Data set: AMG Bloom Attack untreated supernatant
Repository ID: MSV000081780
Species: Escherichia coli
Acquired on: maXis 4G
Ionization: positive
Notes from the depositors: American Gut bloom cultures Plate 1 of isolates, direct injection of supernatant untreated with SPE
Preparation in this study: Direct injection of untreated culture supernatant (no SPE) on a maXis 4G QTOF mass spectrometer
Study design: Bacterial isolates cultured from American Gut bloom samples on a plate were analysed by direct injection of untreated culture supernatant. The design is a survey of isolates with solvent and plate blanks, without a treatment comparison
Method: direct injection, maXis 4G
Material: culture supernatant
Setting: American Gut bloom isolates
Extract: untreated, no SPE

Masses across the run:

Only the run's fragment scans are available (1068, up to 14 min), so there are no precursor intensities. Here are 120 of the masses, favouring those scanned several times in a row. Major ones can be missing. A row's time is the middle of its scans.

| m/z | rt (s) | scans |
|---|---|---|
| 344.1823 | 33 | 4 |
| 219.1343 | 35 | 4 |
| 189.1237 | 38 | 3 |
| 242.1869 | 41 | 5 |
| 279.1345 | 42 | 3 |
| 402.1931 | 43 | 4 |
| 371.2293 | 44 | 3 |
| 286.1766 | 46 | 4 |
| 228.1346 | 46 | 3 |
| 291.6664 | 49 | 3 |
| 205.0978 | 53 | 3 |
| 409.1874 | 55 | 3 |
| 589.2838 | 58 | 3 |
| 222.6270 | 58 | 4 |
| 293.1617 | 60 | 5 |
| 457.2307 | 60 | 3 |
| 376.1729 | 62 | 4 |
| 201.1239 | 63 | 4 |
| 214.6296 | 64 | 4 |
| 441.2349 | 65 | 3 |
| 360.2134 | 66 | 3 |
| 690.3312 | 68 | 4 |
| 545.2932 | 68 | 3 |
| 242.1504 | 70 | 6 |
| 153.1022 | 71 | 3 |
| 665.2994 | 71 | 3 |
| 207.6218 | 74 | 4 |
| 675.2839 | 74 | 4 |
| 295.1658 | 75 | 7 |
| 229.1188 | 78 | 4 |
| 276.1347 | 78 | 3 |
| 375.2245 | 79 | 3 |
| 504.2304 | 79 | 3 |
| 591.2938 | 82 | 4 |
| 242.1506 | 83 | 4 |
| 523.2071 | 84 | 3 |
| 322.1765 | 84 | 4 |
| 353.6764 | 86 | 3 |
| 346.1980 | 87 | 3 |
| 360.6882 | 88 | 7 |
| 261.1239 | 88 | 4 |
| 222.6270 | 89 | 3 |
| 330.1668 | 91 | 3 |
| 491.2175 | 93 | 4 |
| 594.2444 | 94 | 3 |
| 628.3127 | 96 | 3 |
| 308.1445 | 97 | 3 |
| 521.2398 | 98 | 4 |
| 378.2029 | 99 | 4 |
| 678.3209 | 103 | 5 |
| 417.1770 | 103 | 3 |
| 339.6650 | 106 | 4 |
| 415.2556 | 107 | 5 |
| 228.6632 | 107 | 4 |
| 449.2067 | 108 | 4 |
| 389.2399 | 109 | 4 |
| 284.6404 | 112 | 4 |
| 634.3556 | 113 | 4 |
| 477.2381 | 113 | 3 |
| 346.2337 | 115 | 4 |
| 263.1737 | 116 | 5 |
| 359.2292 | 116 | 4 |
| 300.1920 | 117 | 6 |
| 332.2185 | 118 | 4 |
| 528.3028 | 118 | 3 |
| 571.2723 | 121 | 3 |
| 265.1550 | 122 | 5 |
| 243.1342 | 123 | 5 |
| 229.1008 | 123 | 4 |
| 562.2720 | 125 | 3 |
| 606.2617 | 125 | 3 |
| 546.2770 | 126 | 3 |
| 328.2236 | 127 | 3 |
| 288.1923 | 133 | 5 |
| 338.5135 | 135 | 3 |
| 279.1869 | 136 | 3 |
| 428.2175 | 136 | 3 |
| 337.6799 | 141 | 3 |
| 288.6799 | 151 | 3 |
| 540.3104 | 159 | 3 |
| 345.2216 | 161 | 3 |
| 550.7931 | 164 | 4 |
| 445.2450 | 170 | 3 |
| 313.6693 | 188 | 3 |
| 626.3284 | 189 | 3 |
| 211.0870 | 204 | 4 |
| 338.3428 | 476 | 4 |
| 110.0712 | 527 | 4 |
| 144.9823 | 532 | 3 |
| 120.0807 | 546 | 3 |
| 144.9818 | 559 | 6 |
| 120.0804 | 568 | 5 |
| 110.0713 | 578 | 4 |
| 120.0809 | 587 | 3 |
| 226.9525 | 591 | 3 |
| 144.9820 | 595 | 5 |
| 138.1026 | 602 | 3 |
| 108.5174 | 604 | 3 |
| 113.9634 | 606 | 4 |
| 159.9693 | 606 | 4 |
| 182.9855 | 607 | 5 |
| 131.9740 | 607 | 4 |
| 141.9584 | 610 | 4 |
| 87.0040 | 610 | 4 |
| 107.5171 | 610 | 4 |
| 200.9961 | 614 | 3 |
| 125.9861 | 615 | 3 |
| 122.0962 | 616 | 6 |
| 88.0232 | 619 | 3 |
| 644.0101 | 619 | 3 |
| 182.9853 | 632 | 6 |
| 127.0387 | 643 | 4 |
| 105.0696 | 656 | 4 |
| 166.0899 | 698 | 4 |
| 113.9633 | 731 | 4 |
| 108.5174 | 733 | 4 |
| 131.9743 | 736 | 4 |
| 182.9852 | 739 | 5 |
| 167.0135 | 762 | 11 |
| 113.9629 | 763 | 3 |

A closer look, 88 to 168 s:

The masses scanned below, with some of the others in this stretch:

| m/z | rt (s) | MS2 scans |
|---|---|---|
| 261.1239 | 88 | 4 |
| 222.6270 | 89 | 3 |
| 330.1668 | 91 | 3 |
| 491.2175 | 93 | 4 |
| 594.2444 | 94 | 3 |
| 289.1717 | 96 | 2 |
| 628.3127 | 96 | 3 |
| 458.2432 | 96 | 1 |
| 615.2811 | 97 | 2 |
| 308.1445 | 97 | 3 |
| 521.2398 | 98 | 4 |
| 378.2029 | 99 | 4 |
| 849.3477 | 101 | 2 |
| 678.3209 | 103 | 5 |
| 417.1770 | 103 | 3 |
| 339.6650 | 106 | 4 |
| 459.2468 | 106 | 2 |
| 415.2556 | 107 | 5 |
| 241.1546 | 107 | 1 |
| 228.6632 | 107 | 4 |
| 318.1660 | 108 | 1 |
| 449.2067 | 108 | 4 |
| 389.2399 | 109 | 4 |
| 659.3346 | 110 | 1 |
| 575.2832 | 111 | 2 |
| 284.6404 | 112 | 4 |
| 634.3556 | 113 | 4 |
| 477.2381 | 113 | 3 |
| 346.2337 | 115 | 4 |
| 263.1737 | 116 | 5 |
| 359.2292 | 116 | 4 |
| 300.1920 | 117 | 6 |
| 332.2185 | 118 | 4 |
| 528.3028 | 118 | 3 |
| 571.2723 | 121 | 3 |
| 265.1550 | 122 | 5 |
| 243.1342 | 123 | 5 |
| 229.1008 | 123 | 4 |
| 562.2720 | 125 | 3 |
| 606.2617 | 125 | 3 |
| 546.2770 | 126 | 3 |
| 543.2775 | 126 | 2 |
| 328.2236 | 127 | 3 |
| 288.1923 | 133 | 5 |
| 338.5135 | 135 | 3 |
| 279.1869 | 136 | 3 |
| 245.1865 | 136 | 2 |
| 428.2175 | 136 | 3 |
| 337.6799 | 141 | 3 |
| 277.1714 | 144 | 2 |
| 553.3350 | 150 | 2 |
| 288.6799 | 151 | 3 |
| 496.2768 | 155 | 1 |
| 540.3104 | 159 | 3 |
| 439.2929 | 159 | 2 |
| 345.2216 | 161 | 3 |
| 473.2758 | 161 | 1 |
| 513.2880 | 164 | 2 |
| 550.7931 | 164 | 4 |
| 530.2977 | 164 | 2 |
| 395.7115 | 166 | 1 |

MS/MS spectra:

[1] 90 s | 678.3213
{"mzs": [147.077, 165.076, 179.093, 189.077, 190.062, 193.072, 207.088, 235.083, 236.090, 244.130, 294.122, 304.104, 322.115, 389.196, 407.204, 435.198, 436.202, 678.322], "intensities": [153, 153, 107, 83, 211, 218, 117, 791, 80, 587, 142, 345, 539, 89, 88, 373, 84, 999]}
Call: Assigned product ions: 235.083 C10H11N4O3+, 193.072 C8H9N4O2+. Best ion formula, uncertain: C29H44N9O10+.

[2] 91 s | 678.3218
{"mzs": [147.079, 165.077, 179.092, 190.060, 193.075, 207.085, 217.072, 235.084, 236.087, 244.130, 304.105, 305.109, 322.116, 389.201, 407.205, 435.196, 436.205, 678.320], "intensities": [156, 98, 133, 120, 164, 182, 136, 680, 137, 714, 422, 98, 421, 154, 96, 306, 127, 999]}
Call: Peaks explained: 193.075 C13H9N2+, 165.077 C7H9N4O+. C29H44N9O10+; most likely C29H43N9O10 as [M+H]+. No structure assigned.

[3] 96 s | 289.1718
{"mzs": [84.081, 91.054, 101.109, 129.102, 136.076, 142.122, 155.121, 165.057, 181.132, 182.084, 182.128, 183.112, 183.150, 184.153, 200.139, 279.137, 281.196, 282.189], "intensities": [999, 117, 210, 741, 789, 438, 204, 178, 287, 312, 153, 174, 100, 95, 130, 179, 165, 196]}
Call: Fragments with one fitting formula: 91.054 C7H7+, 84.081 C5H10N+. Possible markers: 84.081 (lysine or pipecolate immonium). No confident formula. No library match.

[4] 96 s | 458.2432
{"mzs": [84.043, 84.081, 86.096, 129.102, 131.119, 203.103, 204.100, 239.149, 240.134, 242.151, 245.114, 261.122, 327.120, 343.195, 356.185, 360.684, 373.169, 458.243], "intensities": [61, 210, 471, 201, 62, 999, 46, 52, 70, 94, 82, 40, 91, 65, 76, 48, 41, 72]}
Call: Fragments with one fitting formula: 86.096 C5H12N+, 84.081 C5H10N+. Possible markers: 86.096 (leucine or isoleucine immonium), 84.081 (lysine or pipecolate immonium). No confident formula. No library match.

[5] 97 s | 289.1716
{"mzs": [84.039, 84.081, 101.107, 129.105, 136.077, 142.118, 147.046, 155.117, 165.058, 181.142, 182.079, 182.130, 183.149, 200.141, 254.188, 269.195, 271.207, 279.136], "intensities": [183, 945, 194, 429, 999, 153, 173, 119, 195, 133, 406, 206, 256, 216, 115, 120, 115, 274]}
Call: Fragments with one fitting formula: 101.107 C5H13N2+, 84.081 C5H10N+. Possible markers: 84.081 (lysine or pipecolate immonium). No confident formula. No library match.

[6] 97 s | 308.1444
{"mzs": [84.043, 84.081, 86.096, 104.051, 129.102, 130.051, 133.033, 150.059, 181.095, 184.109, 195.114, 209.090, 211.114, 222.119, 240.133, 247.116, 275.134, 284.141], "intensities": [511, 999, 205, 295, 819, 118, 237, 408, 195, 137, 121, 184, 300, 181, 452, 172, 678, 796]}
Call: Fragments with one fitting formula: 86.096 C5H12N+, 84.081 C5H10N+. Possible markers: 86.096 (leucine or isoleucine immonium), 84.081 (lysine or pipecolate immonium). No confident formula. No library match.

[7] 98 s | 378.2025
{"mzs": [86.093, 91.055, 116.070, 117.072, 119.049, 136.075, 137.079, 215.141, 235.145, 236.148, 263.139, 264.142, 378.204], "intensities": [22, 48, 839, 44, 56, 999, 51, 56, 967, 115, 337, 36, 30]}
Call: Assigned product ions: 235.145 C13H19N2O2+, 136.075 C8H10NO+, 116.070 C5H10NO2+. [M+H]+ of C19H27N3O5; probably Tyr-Val-Pro, CC(C)C(NC(=O)C(N)Cc1ccc(O)cc1)C(=O)N1CCCC1C(=O)O or a near isomer. Class: Carboxylic acids and derivatives.

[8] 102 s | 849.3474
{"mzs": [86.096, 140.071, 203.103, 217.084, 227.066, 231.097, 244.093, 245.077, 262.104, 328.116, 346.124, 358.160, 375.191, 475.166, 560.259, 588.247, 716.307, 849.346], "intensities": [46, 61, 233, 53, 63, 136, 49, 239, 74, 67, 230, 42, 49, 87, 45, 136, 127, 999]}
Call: Peaks explained: 217.084 C9H9N6O+, 140.071 C7H10NO2+, 86.096 C5H12N+. C33H53N8O18+; most likely C33H52N8O18 as [M+H]+. No structure assigned.

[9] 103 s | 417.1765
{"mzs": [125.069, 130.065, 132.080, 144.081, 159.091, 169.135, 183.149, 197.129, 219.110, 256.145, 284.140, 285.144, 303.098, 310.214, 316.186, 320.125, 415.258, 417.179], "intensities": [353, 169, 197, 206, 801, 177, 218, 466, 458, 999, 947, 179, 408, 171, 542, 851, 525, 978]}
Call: [M+H]+ of C20H24N4O6; probably O=C(O)CC(NC(=O)C(Cc1c[nH]c2ccccc12)NC(=O)C1CCCN1)C(=O)O or a near isomer.

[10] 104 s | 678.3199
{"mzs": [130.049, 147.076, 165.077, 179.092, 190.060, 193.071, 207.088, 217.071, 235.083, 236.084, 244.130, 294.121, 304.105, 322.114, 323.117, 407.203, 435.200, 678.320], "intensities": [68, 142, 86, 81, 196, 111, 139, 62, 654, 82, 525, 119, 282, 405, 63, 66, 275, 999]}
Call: C29H44N9O10+; most likely C29H43N9O10 as [M+H]+. No structure assigned.

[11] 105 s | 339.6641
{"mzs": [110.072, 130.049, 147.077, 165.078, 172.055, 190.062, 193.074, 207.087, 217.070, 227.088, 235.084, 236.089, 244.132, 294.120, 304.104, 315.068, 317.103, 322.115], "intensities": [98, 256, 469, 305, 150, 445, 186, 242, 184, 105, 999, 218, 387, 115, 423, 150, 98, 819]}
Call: No confident formula. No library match.

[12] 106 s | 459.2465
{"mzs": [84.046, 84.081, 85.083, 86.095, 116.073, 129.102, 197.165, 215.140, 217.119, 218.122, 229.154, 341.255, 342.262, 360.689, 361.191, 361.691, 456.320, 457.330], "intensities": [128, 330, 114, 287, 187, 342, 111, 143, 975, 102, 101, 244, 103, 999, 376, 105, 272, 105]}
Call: Fragments with one fitting formula: 84.081 C5H10N+. Possible markers: 84.081 (lysine or pipecolate immonium). No confident formula. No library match.

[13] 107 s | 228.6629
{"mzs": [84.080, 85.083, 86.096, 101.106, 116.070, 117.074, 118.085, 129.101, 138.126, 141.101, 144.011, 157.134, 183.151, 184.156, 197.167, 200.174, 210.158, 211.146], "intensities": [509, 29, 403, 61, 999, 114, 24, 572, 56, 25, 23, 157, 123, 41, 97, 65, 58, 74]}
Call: No confident formula. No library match.

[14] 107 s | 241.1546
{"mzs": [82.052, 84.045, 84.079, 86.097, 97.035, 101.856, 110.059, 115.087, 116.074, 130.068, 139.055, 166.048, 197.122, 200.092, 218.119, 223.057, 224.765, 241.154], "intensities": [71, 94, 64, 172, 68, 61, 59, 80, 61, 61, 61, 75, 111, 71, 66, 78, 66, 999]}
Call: Best ion formula, uncertain: C12H21N2O3+. This scan alone may not settle the call.

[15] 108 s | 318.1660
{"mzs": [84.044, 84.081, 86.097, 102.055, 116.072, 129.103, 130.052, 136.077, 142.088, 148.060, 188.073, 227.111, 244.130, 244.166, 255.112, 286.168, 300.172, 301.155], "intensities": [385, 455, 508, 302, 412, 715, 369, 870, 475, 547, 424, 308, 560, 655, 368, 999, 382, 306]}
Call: Precursor loses C2H2O3 to 244.166. Best ion formula, uncertain: C13H24N3O6+. This scan alone may not settle the call.

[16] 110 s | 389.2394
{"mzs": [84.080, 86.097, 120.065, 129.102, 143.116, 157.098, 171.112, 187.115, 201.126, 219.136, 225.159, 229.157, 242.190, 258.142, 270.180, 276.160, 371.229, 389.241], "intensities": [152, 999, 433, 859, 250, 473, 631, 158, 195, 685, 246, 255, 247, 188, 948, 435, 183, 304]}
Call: Fragment formulas: 270.180 C13H24N3O3+, 86.097 C5H12N+. C17H33N4O6+; most likely C17H32N4O6 as [M+H]+. No structure assigned. Class: Polypeptides.

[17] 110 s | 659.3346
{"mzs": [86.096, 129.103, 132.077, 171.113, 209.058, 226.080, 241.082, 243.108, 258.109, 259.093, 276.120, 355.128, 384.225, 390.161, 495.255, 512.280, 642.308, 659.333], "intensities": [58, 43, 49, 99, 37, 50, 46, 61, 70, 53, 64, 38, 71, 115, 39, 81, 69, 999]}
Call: Assigned ions: 642.308 C27H44N7O11+, 390.161 C14H24N5O8+, 171.113 C8H15N2O2+. C27H47N8O11+; most likely C27H46N8O11 as [M+H]+. No structure assigned. Class: Polypeptides.

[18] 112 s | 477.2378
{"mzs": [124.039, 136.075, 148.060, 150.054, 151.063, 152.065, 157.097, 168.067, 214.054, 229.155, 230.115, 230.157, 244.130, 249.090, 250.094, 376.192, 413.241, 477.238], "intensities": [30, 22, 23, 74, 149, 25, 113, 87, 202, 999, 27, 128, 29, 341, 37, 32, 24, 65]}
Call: Assigned ions: 229.155 C11H21N2O3+, 214.054 C9H12NO3S+, 168.067 C8H10NO3+, 157.097 C7H13N2O2+, 150.054 C8H8NO2+. C20H37N4O7S+; most likely C20H36N4O7S as [M+H]+. No structure assigned.
Candidates for C20H36N4O7S [M+H]+, with the chance of each: CCC(C)C(NC(=O)C1CCCN1C(=O)C(CCS(C)=O)NC(=O)C(N)C(C)O)C(=O)O (in silico) (8%) | CC(C)CC(NC(=O)C1CCCN1C(=O)C(CCS(C)=O)NC(=O)C(N)C(C)O)C(=O)O (in silico) (3%) | something else (89%)

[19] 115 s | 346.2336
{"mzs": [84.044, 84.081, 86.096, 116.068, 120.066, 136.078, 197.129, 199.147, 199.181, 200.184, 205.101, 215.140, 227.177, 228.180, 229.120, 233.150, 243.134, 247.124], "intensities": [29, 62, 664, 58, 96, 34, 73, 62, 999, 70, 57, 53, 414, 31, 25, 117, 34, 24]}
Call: Peaks explained: 233.150 C10H21N2O4+, 199.181 C11H23N2O+, 120.066 C4H10NO3+, 86.096 C5H12N+. C16H32N3O5+; most likely C16H31N3O5 as [M+H]+. No structure assigned. Class: Polypeptides.

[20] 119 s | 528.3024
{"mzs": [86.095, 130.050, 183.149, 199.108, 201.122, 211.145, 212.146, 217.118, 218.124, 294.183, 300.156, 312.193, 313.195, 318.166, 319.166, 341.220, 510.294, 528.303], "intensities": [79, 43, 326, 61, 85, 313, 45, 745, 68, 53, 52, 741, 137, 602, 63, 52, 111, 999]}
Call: Fragments: 510.294 C24H40N5O7+, 318.166 C13H24N3O6+, 312.193 C15H26N3O4+, 217.118 C9H17N2O4+, 211.145 C11H19N2O2+, 183.149 C10H19N2O+. C24H42N5O8+; most likely C24H41N5O8 as [M+H]+. No structure assigned.
Candidates for C24H41N5O8 [M+H]+, with the chance of each: CC(C)CC(NC(=O)C1CCCN1)C(=O)NC(C(=O)N1CCCC1C(=O)NC(C(=O)O)C(C)O)C(C)O (in silico) (13%) | CCC(C)C(NC(=O)C1CCCN1)C(=O)NC(C(=O)N1CCCC1C(=O)NC(C(=O)O)C(C)O)C(C)O (in silico) (5%) | something else (82%)

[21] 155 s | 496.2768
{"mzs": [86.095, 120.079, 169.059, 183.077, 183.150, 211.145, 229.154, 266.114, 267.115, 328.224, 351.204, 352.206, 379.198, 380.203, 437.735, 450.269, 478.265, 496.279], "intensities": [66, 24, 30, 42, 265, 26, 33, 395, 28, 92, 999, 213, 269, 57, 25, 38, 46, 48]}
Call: Assigned product ions: 379.198 C18H27N4O5+, 266.114 C12H16N3O4+, 183.150 C10H19N2O+. C23H38N5O7+; most likely C23H37N5O7 as [M+H]+. No structure assigned. Class: Polypeptides.
Candidates for C23H37N5O7 [M+H]+, with the chance of each: CCC(C)C(NC(=O)C1CCCN1C(=O)CNC(=O)C1CCC(=O)N1)C(=O)NC(C(=O)O)C(C)C (in silico) (15%) | CC(C)CC(NC(=O)C1CCCN1C(=O)CNC(=O)C1CCC(=O)N1)C(=O)NC(C(=O)O)C(C)C (in silico) (4%) | something else (81%)

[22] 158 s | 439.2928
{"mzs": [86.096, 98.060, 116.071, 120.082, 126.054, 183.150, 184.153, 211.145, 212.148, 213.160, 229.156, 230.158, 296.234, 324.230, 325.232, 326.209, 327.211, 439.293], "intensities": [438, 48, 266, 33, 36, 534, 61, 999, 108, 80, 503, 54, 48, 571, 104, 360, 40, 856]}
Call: Peaks explained: 229.156 C11H21N2O3+, 213.160 C11H21N2O2+, 211.145 C11H19N2O2+, 183.150 C10H19N2O+, 116.071 C5H10NO2+, 86.096 C5H12N+. C22H39N4O5+; most likely C22H38N4O5 as [M+H]+. No structure assigned.
Candidates for C22H38N4O5 [M+H]+, with the chance of each: CC(C)CC(N)C(=O)N1CCCC1C(=O)NC(CC(C)C)C(=O)N1CCCC1C(=O)O (in silico) (7%) | CCC(C)C(N)C(=O)N1CCCC1C(=O)NC(CC(C)C)C(=O)N1CCCC1C(=O)O (in silico) (4%) | CCC(C)C(NC(=O)C1CCCN1C(=O)C(N)CC(C)C)C(=O)N1CCCC1C(=O)O (in silico) (3%) | something else (86%)

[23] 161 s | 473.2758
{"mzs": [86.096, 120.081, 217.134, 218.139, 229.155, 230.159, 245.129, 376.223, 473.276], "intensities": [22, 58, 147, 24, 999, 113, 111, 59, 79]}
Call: Assigned product ions: 376.223 C20H30N3O4+, 245.129 C14H17N2O2+, 229.155 C11H21N2O3+, 217.134 C13H17N2O+. C25H37N4O5+; most likely C25H36N4O5 as [M+H]+. No structure assigned.
Candidates for C25H36N4O5 [M+H]+, with the chance of each: CCC(C)C(NC(=O)C1CCCN1C(=O)C(Cc1ccccc1)NC(=O)C1CCCN1)C(=O)O (in silico) (19%) | CC(C)CC(NC(=O)C1CCCN1C(=O)C(Cc1ccccc1)NC(=O)C1CCCN1)C(=O)O (in silico) (3%) | something else (78%)

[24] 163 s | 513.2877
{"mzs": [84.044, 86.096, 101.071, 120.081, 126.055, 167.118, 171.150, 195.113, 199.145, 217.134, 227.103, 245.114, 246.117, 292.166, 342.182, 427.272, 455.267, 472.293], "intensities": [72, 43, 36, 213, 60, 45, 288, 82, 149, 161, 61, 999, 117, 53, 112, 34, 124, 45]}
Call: Fragments with one fitting formula: 171.150 C9H19N2O+, 120.081 C8H10N+, 84.044 C4H6NO+. Possible markers: 120.081 (phenylalanine immonium). No confident formula. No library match.

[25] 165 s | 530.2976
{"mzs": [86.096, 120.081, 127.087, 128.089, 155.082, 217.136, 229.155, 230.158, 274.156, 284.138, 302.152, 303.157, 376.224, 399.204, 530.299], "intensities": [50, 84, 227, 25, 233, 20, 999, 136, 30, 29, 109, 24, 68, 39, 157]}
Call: Peaks explained: 229.155 C11H21N2O3+, 155.082 C7H11N2O2+, 127.087 C6H11N2O+, 120.081 C8H10N+. C27H40N5O6+; most likely C27H39N5O6 as [M+H]+. No structure assigned.
Candidates for C27H39N5O6 [M+H]+, with the chance of each: CCC(C)C(NC(=O)C1CCCN1C(=O)C(Cc1ccccc1)NC(=O)C1CCCN1C(=O)CN)C(=O)O (49%) | CC(C)CC(NC(=O)C1CCCN1C(=O)C(Cc1ccccc1)NC(=O)C1CCCN1C(=O)CN)C(=O)O (21%) | something else (30%)

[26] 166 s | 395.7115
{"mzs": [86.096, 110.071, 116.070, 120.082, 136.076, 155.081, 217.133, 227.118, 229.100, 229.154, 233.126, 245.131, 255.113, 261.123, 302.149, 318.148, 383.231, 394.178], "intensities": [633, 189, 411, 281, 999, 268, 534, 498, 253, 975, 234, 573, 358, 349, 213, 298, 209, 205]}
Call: Fragments with one fitting formula: 120.082 C8H10N+, 116.070 C5H10NO2+, 110.071 C5H8N3+, 86.096 C5H12N+. Possible markers: 120.082 (phenylalanine immonium), 110.071 (histidine immonium), 86.096 (leucine or isoleucine immonium). No confident formula. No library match.

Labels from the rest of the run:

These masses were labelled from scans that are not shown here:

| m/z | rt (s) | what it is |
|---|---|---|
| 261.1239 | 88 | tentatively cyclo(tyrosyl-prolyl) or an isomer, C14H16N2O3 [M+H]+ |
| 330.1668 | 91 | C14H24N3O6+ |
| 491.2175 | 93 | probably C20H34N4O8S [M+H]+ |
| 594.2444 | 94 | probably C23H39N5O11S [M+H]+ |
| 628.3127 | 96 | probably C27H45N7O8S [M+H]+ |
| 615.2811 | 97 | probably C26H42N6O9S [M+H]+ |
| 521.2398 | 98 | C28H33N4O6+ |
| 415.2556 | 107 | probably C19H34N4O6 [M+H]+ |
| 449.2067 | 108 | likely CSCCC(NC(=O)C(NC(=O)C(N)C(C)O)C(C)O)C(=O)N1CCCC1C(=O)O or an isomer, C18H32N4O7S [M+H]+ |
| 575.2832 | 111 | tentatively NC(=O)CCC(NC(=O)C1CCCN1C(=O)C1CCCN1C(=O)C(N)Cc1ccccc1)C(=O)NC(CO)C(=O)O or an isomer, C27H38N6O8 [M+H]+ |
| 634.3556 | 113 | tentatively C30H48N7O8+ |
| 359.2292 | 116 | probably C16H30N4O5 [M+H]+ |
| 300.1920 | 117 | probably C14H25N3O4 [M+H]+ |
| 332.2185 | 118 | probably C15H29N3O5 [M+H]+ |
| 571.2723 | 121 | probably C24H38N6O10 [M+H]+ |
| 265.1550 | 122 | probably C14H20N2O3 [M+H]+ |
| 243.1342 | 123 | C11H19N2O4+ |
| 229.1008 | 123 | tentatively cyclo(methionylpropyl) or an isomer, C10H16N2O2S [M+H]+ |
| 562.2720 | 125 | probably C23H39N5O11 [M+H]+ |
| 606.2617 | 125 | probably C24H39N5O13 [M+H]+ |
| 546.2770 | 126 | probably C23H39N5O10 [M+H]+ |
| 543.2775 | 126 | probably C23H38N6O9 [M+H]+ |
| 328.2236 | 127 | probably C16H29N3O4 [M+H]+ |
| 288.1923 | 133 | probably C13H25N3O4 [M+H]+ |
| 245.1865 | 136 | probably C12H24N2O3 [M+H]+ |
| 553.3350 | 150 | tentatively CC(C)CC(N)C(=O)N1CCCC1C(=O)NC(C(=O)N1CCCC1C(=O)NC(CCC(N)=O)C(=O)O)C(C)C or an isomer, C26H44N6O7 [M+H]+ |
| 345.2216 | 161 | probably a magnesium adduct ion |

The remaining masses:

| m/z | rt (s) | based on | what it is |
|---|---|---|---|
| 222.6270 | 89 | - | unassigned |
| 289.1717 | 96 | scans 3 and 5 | unassigned |
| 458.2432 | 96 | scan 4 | unassigned |
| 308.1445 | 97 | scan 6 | unassigned |
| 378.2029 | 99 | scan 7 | likely Tyr-Val-Pro or an isomer, C19H27N3O5 [M+H]+ |
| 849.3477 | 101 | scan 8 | probably C33H52N8O18 [M+H]+ |
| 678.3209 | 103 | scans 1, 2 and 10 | probably C29H43N9O10 [M+H]+ |
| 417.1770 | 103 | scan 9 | likely O=C(O)CC(NC(=O)C(Cc1c[nH]c2ccccc12)NC(=O)C1CCCN1)C(=O)O or an isomer, C20H24N4O6 [M+H]+ |
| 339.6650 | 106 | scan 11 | unassigned |
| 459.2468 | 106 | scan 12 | unassigned |
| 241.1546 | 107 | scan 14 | tentatively C12H21N2O3+ |
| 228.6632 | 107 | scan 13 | unassigned |
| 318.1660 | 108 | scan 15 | tentatively C13H24N3O6+ |
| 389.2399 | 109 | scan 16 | probably C17H32N4O6 [M+H]+ |
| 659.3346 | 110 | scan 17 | probably C27H46N8O11 [M+H]+ |
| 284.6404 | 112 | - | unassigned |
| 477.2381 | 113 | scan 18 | probably C20H36N4O7S [M+H]+ |
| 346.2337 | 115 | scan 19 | probably C16H31N3O5 [M+H]+ |
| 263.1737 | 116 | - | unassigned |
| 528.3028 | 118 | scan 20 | probably C24H41N5O8 [M+H]+ |
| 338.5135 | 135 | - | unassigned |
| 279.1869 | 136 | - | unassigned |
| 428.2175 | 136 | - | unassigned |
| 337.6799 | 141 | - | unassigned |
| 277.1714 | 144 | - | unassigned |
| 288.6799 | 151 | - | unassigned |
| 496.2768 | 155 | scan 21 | probably C23H37N5O7 [M+H]+ |
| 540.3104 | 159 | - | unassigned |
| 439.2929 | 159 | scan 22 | probably C22H38N4O5 [M+H]+ |
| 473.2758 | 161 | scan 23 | probably C25H36N4O5 [M+H]+ |
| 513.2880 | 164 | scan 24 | unassigned |
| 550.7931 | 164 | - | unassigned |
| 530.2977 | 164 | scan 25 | probably C27H39N5O6 [M+H]+ |
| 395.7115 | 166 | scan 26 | unassigned |